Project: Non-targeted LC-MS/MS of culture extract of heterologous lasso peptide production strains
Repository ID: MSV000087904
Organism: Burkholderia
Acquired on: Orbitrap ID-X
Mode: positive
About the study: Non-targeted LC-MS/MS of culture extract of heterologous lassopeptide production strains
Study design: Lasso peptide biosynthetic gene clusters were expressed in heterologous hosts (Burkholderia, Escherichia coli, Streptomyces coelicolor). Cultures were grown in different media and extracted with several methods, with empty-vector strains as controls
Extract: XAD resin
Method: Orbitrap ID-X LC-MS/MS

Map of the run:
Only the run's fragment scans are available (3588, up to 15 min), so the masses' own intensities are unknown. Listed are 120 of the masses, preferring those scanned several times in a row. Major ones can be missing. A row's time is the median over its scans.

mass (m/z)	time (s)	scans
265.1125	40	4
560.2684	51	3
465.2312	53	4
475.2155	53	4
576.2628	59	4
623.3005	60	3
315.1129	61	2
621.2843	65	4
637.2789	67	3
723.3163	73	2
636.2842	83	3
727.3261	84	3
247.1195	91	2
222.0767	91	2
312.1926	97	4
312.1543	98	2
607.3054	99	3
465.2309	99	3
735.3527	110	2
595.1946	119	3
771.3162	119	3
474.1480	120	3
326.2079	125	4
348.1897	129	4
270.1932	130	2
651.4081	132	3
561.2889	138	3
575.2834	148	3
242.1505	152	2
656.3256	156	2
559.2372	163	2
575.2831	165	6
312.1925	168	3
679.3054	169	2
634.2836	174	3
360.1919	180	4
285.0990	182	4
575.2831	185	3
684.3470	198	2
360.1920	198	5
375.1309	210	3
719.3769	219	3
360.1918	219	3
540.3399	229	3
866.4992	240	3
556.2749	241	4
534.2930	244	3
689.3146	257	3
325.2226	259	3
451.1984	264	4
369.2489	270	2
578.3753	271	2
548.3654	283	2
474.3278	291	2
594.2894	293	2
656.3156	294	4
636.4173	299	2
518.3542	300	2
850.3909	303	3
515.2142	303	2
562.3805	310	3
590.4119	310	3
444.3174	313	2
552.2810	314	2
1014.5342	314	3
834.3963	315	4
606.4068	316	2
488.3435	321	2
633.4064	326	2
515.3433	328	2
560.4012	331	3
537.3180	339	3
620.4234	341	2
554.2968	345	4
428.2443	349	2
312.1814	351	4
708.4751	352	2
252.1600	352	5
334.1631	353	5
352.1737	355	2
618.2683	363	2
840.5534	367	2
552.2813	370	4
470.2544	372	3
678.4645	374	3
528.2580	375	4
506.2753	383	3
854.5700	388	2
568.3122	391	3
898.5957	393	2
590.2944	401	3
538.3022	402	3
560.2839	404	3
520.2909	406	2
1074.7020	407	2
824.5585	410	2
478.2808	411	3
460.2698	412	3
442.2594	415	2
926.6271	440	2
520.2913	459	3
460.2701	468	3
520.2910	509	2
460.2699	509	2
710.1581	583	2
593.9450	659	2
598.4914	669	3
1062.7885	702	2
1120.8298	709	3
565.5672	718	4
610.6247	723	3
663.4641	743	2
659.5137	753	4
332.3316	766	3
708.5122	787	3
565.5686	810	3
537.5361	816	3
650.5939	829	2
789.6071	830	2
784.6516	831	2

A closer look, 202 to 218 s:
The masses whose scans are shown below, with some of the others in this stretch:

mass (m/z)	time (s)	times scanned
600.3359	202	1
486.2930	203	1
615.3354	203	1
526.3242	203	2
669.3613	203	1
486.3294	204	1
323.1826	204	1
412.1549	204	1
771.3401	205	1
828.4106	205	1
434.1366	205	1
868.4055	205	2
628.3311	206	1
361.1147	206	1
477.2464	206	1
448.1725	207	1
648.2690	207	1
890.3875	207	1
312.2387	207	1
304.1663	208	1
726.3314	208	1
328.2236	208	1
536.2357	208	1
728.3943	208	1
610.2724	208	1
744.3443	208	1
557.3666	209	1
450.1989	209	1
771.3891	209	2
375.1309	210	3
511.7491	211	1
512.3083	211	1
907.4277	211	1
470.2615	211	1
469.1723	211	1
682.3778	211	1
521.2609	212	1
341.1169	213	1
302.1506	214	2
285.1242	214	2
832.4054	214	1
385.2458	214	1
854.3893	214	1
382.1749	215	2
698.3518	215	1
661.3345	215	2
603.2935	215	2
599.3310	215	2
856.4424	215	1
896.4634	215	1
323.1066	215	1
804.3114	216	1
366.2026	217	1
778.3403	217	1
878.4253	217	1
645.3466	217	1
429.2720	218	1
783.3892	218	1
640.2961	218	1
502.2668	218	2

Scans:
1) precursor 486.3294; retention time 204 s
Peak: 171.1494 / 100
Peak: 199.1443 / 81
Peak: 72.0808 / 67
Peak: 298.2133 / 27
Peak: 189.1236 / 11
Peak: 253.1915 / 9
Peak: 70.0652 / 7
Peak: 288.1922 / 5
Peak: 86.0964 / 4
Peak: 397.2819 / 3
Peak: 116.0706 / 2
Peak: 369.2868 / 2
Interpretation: Tentative composition C23H44N5O6+. Confidence 0.55.
Candidates for C23H43N5O6 [M+H]+, with the chance of each: CC(C)CC(NC(=O)C(NC(=O)C(NC(=O)C(NC(=O)CN)C(C)C)C(C)C)C(C)C)C(=O)O (in silico), p=0.10; other, p=0.90
Peak formulas, by exact mass: 70.0652 C4H8N+; 72.0808 C4H10N+; 171.1494 C9H19N2O+; 189.1236 C8H17N2O3+; 199.1443 C10H19N2O2+; 253.1915 C14H25N2O2+; 288.1922 C13H26N3O4+; 298.2133 C15H28N3O3+

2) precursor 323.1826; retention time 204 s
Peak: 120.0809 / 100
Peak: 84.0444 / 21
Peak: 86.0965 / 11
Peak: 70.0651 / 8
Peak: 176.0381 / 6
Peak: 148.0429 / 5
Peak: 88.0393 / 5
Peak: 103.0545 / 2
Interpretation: Ranked ion formulas (unconfirmed): C14H31N2O2S2+ 0.22. By mass alone: 120.0809 C8H10N+, 86.0965 C5H12N+, 84.0444 C4H6NO+, 70.0651 C4H8N+.

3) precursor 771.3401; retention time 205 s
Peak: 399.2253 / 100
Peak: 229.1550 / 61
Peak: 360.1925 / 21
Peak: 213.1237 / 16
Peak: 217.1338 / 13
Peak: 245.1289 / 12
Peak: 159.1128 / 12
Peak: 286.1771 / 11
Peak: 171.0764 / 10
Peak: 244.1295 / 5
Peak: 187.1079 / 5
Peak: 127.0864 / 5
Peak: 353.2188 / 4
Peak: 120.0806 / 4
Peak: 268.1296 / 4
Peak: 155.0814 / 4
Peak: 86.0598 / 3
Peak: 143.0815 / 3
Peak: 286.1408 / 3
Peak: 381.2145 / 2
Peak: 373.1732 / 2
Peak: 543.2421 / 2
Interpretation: By mass alone: 171.0764 C7H11N2O3+, 159.1128 C7H15N2O2+.

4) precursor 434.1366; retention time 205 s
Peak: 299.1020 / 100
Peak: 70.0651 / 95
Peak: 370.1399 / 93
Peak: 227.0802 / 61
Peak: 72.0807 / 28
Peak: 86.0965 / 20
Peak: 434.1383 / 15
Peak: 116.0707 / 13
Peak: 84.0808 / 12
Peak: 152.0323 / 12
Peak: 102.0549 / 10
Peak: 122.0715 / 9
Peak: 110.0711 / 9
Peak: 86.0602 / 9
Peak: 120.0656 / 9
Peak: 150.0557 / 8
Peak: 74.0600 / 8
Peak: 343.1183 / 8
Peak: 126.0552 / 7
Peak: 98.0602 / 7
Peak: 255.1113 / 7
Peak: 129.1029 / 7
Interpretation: By mass alone: 126.0552 C6H8NO2+, 122.0715 C6H8N3+, 120.0656 C4H10NO3+, 116.0707 C5H10NO2+, 110.0711 C5H8N3+, 102.0549 C4H8NO2+, 98.0602 C5H8NO+, 86.0965 C5H12N+, 86.0602 C4H8NO+, 84.0808 C5H10N+, 74.0600 C3H8NO+, 72.0807 C4H10N+, 70.0651 C4H8N+.

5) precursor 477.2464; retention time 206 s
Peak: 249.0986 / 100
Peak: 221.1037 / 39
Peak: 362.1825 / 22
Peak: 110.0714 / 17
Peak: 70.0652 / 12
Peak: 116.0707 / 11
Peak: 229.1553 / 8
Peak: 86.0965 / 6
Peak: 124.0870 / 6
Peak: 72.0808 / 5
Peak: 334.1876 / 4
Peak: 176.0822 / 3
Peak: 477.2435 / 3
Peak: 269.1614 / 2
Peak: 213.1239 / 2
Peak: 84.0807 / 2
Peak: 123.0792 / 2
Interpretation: Ion C22H33N6O6+, likely [M+H]+ of C22H32N6O6; structure open. Confidence 0.95. Likely class: Polypeptides.
Candidates for C22H32N6O6 [M+H]+, with the chance of each: CC(C)CC(NC(=O)C(Cc1cnc[nH]1)NC(=O)C1CCC(=O)N1)C(=O)N1CCCC1C(=O)O (in silico), p=0.17; other, p=0.83
Peak formulas, by exact mass: 70.0652 C4H8N+; 72.0808 C4H10N+; 86.0965 C5H12N+; 110.0714 C5H8N3+; 116.0707 C5H10NO2+; 124.0870 C6H10N3+; 221.1037 C10H13N4O2+; 229.1553 C11H21N2O3+; 249.0986 C11H13N4O3+; 362.1825 C17H24N5O4+; 477.2435 C22H33N6O6+ precursor

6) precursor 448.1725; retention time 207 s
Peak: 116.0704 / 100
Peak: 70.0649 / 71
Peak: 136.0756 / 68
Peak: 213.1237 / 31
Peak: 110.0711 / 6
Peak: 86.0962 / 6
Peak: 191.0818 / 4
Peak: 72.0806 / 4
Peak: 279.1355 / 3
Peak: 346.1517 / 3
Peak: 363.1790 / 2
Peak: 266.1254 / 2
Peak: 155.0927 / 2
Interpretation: Tentative composition C21H26N3O8+. Confidence 0.72.
Peak formulas, by exact mass: 70.0649 C4H8N+; 86.0962 C5H12N+; 110.0711 C5H8N3+; 116.0704 C5H10NO2+; 136.0756 C8H10NO+; 191.0818 C10H11N2O2+; 213.1237 C10H17N2O3+

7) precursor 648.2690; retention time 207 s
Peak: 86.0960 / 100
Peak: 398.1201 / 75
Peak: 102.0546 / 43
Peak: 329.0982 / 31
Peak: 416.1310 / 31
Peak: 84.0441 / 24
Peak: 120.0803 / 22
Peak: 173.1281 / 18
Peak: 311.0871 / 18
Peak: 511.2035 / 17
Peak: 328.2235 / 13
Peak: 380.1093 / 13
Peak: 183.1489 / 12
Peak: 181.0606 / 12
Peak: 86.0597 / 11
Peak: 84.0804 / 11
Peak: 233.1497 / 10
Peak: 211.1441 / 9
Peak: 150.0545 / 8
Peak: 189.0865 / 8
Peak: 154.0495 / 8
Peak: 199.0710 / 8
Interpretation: By mass alone: 154.0495 C7H8NO3+, 120.0803 C8H10N+, 102.0546 C4H8NO2+, 86.0960 C5H12N+, 86.0597 C4H8NO+, 84.0804 C5H10N+, 84.0441 C4H6NO+.

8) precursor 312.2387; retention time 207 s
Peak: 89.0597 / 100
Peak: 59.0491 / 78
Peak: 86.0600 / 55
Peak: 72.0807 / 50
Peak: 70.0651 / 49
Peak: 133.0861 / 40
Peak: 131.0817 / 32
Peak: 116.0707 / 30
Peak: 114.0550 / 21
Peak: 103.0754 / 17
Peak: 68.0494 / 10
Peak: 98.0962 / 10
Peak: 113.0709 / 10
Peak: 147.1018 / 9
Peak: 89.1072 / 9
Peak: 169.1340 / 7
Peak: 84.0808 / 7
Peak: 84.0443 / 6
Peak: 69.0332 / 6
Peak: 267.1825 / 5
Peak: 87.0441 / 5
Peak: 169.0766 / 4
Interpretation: The ion is C14H34NO6+. Confidence 0.91.
Peak formulas, by exact mass: 59.0491 C3H7O+; 69.0332 C4H5O+; 87.0441 C4H7O2+; 89.0597 C4H9O2+; 103.0754 C5H11O2+; 147.1018 C7H15O3+

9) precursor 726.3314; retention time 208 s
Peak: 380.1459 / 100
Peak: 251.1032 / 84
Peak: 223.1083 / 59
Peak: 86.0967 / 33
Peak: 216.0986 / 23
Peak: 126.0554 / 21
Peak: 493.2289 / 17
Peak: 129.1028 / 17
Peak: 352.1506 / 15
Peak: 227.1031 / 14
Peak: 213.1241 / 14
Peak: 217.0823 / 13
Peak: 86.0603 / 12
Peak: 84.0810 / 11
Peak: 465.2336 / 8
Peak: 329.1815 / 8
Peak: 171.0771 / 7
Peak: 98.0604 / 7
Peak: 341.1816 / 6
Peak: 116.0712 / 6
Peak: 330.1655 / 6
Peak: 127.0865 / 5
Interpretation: By mass alone: 129.1028 C6H13N2O+, 127.0865 C6H11N2O+, 126.0554 C6H8NO2+, 98.0604 C5H8NO+, 86.0967 C5H12N+, 86.0603 C4H8NO+, 84.0810 C5H10N+.

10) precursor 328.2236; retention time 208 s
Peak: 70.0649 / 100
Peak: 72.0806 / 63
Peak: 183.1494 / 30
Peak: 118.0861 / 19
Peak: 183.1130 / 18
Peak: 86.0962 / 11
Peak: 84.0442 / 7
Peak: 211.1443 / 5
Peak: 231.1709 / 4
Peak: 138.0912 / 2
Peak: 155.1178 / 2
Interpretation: Ion C16H30N3O4+, likely [M+H]+ of C16H29N3O4; structure open. Confidence 0.97. Likely class: Carboxylic acids and derivatives.
Peak formulas, by exact mass: 70.0649 C4H8N+; 72.0806 C4H10N+; 84.0442 C4H6NO+; 86.0962 C5H12N+; 118.0861 C5H12NO2+; 183.1130 C9H15N2O2+; 183.1494 C10H19N2O+; 211.1443 C11H19N2O2+

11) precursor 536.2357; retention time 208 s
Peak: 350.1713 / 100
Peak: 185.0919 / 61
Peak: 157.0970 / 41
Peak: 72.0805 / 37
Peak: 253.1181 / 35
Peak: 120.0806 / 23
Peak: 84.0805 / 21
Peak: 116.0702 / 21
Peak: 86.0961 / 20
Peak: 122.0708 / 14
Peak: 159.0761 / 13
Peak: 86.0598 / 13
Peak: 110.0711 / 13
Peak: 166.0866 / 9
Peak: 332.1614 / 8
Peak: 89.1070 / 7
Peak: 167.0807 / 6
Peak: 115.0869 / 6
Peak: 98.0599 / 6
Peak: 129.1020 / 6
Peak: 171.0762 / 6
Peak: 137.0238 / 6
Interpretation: Ion C24H34N5O9+, likely [M+H]+ of C24H33N5O9; structure open. Confidence 0.92.
Candidates for C24H33N5O9 [M+H]+, with the chance of each: CC(NC(=O)C(N)CC(=O)O)C(=O)N1CCCC1C(=O)NC(CO)C(=O)NC(Cc1ccccc1)C(=O)O (in silico), p=0.12; CC(N)C(=O)NC(CC(=O)O)C(=O)N1CCCC1C(=O)NC(CO)C(=O)NC(Cc1ccccc1)C(=O)O (in silico), p=0.06; other, p=0.82
Peak formulas, by exact mass: 72.0805 C4H10N+; 84.0805 C5H10N+; 86.0598 C4H8NO+; 86.0961 C5H12N+; 89.1070 C4H13N2+; 98.0599 C5H8NO+; 110.0711 C5H8N3+; 115.0869 C5H11N2O+; 116.0702 C5H10NO2+; 120.0806 C8H10N+; 122.0708 C6H8N3+; 129.1020 C6H13N2O+; 137.0238 C7H5O3+; 157.0970 C7H13N2O2+; 159.0761 C6H11N2O3+; 166.0866 C9H12NO2+; 167.0807 C8H11N2O2+; 171.0762 C7H11N2O3+; 185.0919 C8H13N2O3+; 253.1181 C12H17N2O4+; 332.1614 C17H22N3O4+; 350.1713 C17H24N3O5+

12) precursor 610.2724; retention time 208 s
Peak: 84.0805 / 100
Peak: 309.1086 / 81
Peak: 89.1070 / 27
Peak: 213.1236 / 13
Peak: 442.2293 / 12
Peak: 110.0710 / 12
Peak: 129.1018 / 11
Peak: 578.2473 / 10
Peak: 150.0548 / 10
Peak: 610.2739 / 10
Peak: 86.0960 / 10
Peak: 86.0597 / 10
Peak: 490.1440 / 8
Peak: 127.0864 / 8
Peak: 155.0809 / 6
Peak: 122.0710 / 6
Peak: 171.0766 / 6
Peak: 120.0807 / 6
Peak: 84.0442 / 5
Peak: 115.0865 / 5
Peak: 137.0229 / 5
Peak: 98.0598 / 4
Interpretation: By mass alone: 171.0766 C7H11N2O3+, 127.0864 C6H11N2O+, 122.0710 C6H8N3+, 120.0807 C8H10N+, 110.0710 C5H8N3+, 89.1070 C4H13N2+, 86.0960 C5H12N+, 86.0597 C4H8NO+, 84.0805 C5H10N+, 84.0442 C4H6NO+.

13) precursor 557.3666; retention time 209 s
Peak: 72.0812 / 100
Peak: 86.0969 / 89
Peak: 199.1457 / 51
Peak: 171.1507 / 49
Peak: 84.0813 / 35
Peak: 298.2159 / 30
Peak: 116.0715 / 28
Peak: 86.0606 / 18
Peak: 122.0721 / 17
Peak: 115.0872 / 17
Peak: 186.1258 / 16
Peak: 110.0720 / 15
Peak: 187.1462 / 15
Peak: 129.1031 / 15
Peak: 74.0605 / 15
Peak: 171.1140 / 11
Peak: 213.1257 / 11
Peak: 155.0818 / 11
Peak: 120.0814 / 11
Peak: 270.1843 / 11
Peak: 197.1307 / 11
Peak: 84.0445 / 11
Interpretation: By mass alone: 155.0818 C7H11N2O2+, 86.0969 C5H12N+, 86.0606 C4H8NO+, 84.0813 C5H10N+, 84.0445 C4H6NO+, 74.0605 C3H8NO+, 72.0812 C4H10N+.

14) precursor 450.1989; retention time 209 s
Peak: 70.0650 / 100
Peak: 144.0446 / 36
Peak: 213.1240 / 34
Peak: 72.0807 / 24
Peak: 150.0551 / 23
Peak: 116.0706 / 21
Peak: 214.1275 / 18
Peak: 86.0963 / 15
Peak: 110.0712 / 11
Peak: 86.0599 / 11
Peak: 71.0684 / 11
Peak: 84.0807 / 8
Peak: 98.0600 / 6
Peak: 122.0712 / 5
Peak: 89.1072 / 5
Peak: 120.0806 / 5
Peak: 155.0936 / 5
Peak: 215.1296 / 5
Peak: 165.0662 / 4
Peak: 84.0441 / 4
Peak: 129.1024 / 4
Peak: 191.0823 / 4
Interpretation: Ranked ion formulas (unconfirmed): C20H28N5O7+ 0.30. By mass alone: 122.0712 C6H8N3+, 116.0706 C5H10NO2+, 110.0712 C5H8N3+, 98.0600 C5H8NO+, 89.1072 C4H13N2+, 86.0963 C5H12N+, 86.0599 C4H8NO+, 84.0807 C5H10N+, 72.0807 C4H10N+, 70.0650 C4H8N+.

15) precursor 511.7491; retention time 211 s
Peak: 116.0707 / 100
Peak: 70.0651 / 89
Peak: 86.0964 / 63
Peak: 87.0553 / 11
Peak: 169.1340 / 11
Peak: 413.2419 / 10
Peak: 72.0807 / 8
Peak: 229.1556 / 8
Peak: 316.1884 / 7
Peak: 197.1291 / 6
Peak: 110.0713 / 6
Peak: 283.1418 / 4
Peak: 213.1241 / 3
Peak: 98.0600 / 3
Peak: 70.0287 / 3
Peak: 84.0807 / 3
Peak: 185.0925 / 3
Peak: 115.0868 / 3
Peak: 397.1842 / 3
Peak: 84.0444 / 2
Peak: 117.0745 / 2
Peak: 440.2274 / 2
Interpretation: By mass alone: 169.1340 C9H17N2O+, 116.0707 C5H10NO2+, 110.0713 C5H8N3+, 87.0553 C3H7N2O+, 86.0964 C5H12N+, 72.0807 C4H10N+, 70.0651 C4H8N+.

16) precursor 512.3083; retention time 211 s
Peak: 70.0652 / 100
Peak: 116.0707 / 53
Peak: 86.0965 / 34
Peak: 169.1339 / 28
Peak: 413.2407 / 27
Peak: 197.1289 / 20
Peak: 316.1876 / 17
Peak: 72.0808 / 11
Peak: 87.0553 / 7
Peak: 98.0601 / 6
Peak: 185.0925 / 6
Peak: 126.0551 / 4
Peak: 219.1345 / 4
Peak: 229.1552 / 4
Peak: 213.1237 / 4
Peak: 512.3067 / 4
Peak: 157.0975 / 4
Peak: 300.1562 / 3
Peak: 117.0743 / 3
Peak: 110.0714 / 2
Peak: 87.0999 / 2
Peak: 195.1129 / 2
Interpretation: Ion C24H42N5O7+, likely [M+H]+ of C24H41N5O7; structure open. This scan alone may not settle the call. Confidence 0.86.
Peak formulas, by exact mass: 70.0652 C4H8N+; 72.0808 C4H10N+; 86.0965 C5H12N+; 87.0553 C3H7N2O+; 98.0601 C5H8NO+; 116.0707 C5H10NO2+; 126.0551 C6H8NO2+; 169.1339 C9H17N2O+; 185.0925 C8H13N2O3+; 197.1289 C10H17N2O2+; 219.1345 C9H19N2O4+; 316.1876 C14H26N3O5+; 512.3067 C24H42N5O7+ precursor

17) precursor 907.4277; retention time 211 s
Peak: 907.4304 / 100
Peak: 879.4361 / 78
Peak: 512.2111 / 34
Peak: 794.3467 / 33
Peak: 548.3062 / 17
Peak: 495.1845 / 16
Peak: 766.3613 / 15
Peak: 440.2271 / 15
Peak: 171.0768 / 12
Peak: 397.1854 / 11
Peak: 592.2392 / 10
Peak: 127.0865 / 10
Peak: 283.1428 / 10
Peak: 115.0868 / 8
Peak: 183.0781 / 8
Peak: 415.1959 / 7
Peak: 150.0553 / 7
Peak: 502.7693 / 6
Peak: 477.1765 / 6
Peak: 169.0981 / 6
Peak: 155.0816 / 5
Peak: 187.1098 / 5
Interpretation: By mass alone: 171.0768 C7H11N2O3+, 155.0816 C7H11N2O2+, 127.0865 C6H11N2O+, 115.0868 C5H11N2O+.

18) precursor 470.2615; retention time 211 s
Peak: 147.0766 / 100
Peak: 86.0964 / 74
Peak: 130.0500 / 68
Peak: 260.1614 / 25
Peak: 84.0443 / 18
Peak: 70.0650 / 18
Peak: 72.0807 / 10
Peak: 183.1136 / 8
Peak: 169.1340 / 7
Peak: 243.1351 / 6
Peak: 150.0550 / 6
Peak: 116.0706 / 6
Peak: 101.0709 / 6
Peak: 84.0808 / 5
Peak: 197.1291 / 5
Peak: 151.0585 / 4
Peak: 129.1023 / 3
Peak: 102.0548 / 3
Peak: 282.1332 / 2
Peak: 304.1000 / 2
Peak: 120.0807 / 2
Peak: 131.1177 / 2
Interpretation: Ion C21H36N5O7+, likely [M+H]+ of C21H35N5O7; structure open. Confidence 0.91.
Peak formulas, by exact mass: 70.0650 C4H8N+; 72.0807 C4H10N+; 84.0443 C4H6NO+; 84.0808 C5H10N+; 86.0964 C5H12N+; 101.0709 C4H9N2O+; 116.0706 C5H10NO2+; 130.0500 C5H8NO3+; 147.0766 C5H11N2O3+; 150.0550 C8H8NO2+; 169.1340 C9H17N2O+; 183.1136 C9H15N2O2+; 197.1291 C10H17N2O2+; 260.1614 C11H22N3O4+

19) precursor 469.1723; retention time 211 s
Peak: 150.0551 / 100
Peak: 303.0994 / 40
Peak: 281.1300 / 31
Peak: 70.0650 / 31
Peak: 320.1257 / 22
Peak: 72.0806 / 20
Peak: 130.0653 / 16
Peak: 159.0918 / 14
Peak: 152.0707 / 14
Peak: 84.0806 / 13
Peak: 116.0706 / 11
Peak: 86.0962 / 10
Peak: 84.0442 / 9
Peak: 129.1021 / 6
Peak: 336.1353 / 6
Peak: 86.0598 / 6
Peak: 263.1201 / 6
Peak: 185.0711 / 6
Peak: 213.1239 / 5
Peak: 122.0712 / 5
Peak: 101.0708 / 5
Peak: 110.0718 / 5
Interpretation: By mass alone: 159.0918 C10H11N2+, 152.0707 C8H10NO2+, 130.0653 C9H8N+, 129.1021 C6H13N2O+, 116.0706 C5H10NO2+, 86.0962 C5H12N+, 86.0598 C4H8NO+, 84.0806 C5H10N+, 84.0442 C4H6NO+, 72.0806 C4H10N+, 70.0650 C4H8N+.

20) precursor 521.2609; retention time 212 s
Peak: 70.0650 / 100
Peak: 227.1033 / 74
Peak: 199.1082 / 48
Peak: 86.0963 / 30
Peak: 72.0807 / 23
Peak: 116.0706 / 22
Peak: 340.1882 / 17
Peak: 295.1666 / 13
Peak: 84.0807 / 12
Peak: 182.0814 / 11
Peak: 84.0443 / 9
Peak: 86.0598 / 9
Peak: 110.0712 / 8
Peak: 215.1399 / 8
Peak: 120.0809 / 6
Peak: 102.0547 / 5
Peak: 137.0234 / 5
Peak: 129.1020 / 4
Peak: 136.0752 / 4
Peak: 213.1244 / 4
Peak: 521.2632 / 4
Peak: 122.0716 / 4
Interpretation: Ion C25H37N4O8+, likely [M+H]+ of C25H36N4O8; structure open. Confidence 0.98.
Peak formulas, by exact mass: 70.0650 C4H8N+; 72.0807 C4H10N+; 84.0443 C4H6NO+; 84.0807 C5H10N+; 86.0598 C4H8NO+; 86.0963 C5H12N+; 102.0547 C4H8NO2+; 110.0712 C5H8N3+; 116.0706 C5H10NO2+; 120.0809 C8H10N+; 122.0716 C6H8N3+; 129.1020 C6H13N2O+; 136.0752 C8H10NO+; 137.0234 C7H5O3+; 182.0814 C9H12NO3+; 199.1082 C9H15N2O3+; 213.1244 C10H17N2O3+; 215.1399 C10H19N2O3+; 227.1033 C10H15N2O4+; 340.1882 C18H28O6+•; 521.2632 C25H37N4O8+ precursor

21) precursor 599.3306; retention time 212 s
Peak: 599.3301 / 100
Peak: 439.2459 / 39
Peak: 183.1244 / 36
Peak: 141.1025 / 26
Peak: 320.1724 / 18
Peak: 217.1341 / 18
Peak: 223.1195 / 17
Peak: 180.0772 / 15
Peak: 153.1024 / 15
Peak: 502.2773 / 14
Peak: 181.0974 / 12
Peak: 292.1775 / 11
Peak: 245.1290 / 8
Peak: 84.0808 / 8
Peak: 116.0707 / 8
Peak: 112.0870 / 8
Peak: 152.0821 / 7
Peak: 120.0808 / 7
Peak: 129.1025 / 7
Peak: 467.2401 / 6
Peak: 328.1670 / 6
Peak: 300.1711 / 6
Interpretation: Ion C29H43N8O6+, likely [M+H]+ of C29H42N8O6; structure open. Confidence 0.95.
Peak formulas, by exact mass: 84.0808 C5H10N+; 112.0870 C5H10N3+; 116.0707 C5H10NO2+; 120.0808 C8H10N+; 129.1025 C6H13N2O+; 141.1025 C7H13N2O+; 152.0821 C7H10N3O+; 153.1024 C8H13N2O+; 180.0772 C8H10N3O2+; 181.0974 C9H13N2O2+; 183.1244 C8H15N4O+; 217.1341 C13H17N2O+; 223.1195 C10H15N4O2+; 245.1290 C14H17N2O2+; 292.1775 C14H22N5O2+; 300.1711 C17H22N3O2+; 320.1724 C15H22N5O3+; 328.1670 C20H24O4+•; 439.2459 C23H31N6O3+; 467.2401 C24H31N6O4+; 502.2773 C24H36N7O5+ (C5H7NO lost); 599.3301 C29H43N8O6+ precursor

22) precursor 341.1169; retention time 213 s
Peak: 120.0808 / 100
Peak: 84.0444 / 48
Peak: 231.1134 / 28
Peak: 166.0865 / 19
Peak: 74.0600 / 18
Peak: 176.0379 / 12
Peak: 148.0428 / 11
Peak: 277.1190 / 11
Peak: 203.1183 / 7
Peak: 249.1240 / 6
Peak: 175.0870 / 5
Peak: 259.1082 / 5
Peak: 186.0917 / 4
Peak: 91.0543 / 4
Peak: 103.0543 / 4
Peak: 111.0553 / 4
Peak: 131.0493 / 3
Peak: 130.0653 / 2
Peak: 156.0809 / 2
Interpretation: Ion C15H21N2O5S+, likely [M+H]+ of C15H20N2O5S; structure open. Confidence 0.99.
Candidates for C15H20N2O5S [M+H]+, with the chance of each: CS(=O)CCC(NC=O)C(=O)NC(Cc1ccccc1)C(=O)O (in silico), p=0.21; other, p=0.79
Peak formulas, by exact mass: 74.0600 C3H8NO+; 84.0444 C4H6NO+; 120.0808 C8H10N+; 148.0428 C5H10NO2S+; 166.0865 C9H12NO2+; 175.0870 C10H11N2O+; 176.0379 C6H10NO3S+; 186.0917 C12H12NO+; 203.1183 C12H15N2O+; 231.1134 C13H15N2O2+; 249.1240 C13H17N2O3+ (C2H4O2S lost); 259.1082 C14H15N2O3+; 277.1190 C14H17N2O4+ (CH4OS lost)

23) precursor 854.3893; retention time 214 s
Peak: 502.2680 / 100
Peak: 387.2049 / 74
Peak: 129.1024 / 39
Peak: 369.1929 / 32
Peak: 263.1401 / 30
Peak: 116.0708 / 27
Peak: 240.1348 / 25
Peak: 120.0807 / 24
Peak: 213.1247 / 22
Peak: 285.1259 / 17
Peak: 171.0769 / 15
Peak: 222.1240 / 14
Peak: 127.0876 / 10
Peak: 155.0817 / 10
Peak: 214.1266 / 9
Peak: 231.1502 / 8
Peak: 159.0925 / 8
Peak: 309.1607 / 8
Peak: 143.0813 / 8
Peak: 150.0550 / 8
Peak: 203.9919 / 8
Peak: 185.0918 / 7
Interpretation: By mass alone: 171.0769 C7H11N2O3+, 155.0817 C7H11N2O2+, 143.0813 C6H11N2O2+, 129.1024 C6H13N2O+, 120.0807 C8H10N+, 116.0708 C5H10NO2+.

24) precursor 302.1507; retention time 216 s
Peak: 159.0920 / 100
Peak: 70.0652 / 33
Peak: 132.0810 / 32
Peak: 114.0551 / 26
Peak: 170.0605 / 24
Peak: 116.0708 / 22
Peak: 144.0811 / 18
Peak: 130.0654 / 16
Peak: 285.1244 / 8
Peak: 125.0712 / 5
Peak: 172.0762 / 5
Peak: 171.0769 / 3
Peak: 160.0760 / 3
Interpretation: Tentative: trp-pro (C16H19N3O3, [M+H]+), NC(Cc1c[nH]c2ccccc12)C(=O)N1CCCC1C(=O)O, or a close isomer.
Peak formulas, by exact mass: 132.0810 C9H10N+; 144.0811 C10H10N+; 159.0920 C10H11N2+; 170.0605 C11H8NO+; 285.1244 C16H17N2O3+ (NH3 lost)

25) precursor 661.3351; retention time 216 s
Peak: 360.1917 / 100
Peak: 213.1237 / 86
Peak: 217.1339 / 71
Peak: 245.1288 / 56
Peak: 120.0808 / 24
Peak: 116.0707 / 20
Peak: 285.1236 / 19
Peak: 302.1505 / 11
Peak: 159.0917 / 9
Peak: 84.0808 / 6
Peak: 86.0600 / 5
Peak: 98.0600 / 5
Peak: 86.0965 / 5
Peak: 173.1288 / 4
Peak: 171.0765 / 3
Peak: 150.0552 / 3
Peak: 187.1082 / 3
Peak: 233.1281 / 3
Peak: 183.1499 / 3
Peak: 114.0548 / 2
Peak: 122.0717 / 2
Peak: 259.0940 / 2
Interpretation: Ion C35H45N6O7+, likely [M+H]+ of C35H44N6O7; structure open. Confidence 1.00.
Peak formulas, by exact mass: 84.0808 C5H10N+; 86.0600 C4H8NO+; 86.0965 C5H12N+; 98.0600 C5H8NO+; 116.0707 C5H10NO2+; 120.0808 C8H10N+; 159.0917 C10H11N2+; 173.1288 C8H17N2O2+; 213.1237 C10H17N2O3+; 217.1339 C13H17N2O+; 245.1288 C14H17N2O2+; 285.1236 C16H17N2O3+; 302.1505 C16H20N3O3+; 360.1917 C19H26N3O4+

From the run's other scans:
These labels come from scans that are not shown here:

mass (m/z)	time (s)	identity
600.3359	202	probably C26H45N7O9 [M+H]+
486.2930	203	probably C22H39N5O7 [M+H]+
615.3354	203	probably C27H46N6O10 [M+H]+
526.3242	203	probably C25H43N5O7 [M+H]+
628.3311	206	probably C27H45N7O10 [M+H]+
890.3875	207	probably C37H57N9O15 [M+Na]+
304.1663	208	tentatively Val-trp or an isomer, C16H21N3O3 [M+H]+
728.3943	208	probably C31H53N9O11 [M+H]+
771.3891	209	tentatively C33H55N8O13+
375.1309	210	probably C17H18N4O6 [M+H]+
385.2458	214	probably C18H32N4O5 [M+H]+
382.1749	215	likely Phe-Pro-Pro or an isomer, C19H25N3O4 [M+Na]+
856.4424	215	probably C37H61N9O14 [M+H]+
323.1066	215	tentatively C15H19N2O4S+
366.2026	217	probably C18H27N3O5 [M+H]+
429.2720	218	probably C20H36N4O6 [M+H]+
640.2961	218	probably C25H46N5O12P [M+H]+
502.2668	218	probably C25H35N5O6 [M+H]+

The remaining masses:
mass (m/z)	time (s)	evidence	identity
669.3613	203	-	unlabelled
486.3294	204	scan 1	tentatively C23H44N5O6+
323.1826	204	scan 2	unlabelled
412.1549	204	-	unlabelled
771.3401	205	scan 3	unlabelled
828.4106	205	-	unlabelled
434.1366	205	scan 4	unlabelled
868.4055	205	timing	probably [M+H]+ of the molecule that gives 890.3875 (C37H57N9O15)
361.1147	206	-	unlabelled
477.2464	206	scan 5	probably C22H32N6O6 [M+H]+
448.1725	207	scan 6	tentatively C21H26N3O8+
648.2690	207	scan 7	unlabelled
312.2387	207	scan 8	C14H34NO6+
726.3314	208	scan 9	unlabelled
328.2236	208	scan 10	probably C16H29N3O4 [M+H]+
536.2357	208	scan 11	probably C24H33N5O9 [M+H]+
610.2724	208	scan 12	unlabelled
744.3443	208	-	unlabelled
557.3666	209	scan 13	unlabelled
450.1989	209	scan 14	unlabelled
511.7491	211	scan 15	unlabelled
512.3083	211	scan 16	probably C24H41N5O7 [M+H]+
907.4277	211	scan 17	unlabelled
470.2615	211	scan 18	probably C21H35N5O7 [M+H]+
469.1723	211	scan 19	unlabelled
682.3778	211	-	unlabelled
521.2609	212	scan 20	probably C25H36N4O8 [M+H]+
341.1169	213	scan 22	probably C15H20N2O5S [M+H]+
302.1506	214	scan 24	tentatively trp-pro or an isomer, C16H19N3O3 [M+H]+
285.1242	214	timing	probably [M+H-NH3]+ of the molecule that gives 302.1506 (tentatively trp-pro or an isomer)
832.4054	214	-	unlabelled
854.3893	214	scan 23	unlabelled
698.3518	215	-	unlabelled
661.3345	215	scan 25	probably C35H44N6O7 [M+H]+
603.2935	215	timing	probably [2M+H]+ of the molecule that gives 302.1506 (tentatively trp-pro or an isomer)
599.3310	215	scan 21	probably C29H42N8O6 [M+H]+
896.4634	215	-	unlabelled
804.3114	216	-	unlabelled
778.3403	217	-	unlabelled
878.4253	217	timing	probably [M+Na]+ of the molecule that gives 856.4424 (C37H61N9O14)
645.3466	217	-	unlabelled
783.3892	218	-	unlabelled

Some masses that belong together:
- At 207 s, 2 masses probably come from one molecule, C37H57N9O15: 890.3875 [M+Na]+ and 868.4055 [M+H]+.
- At 214 s, 3 masses probably come from one molecule, tentatively trp-pro or an isomer (C16H19N3O3): 302.1506 [M+H]+, 603.2935 [2M+H]+ and 285.1242 [M+H-NH3]+.
- At 215 s, 2 masses probably come from one molecule, C37H61N9O14: 856.4424 [M+H]+ and 878.4253 [M+Na]+.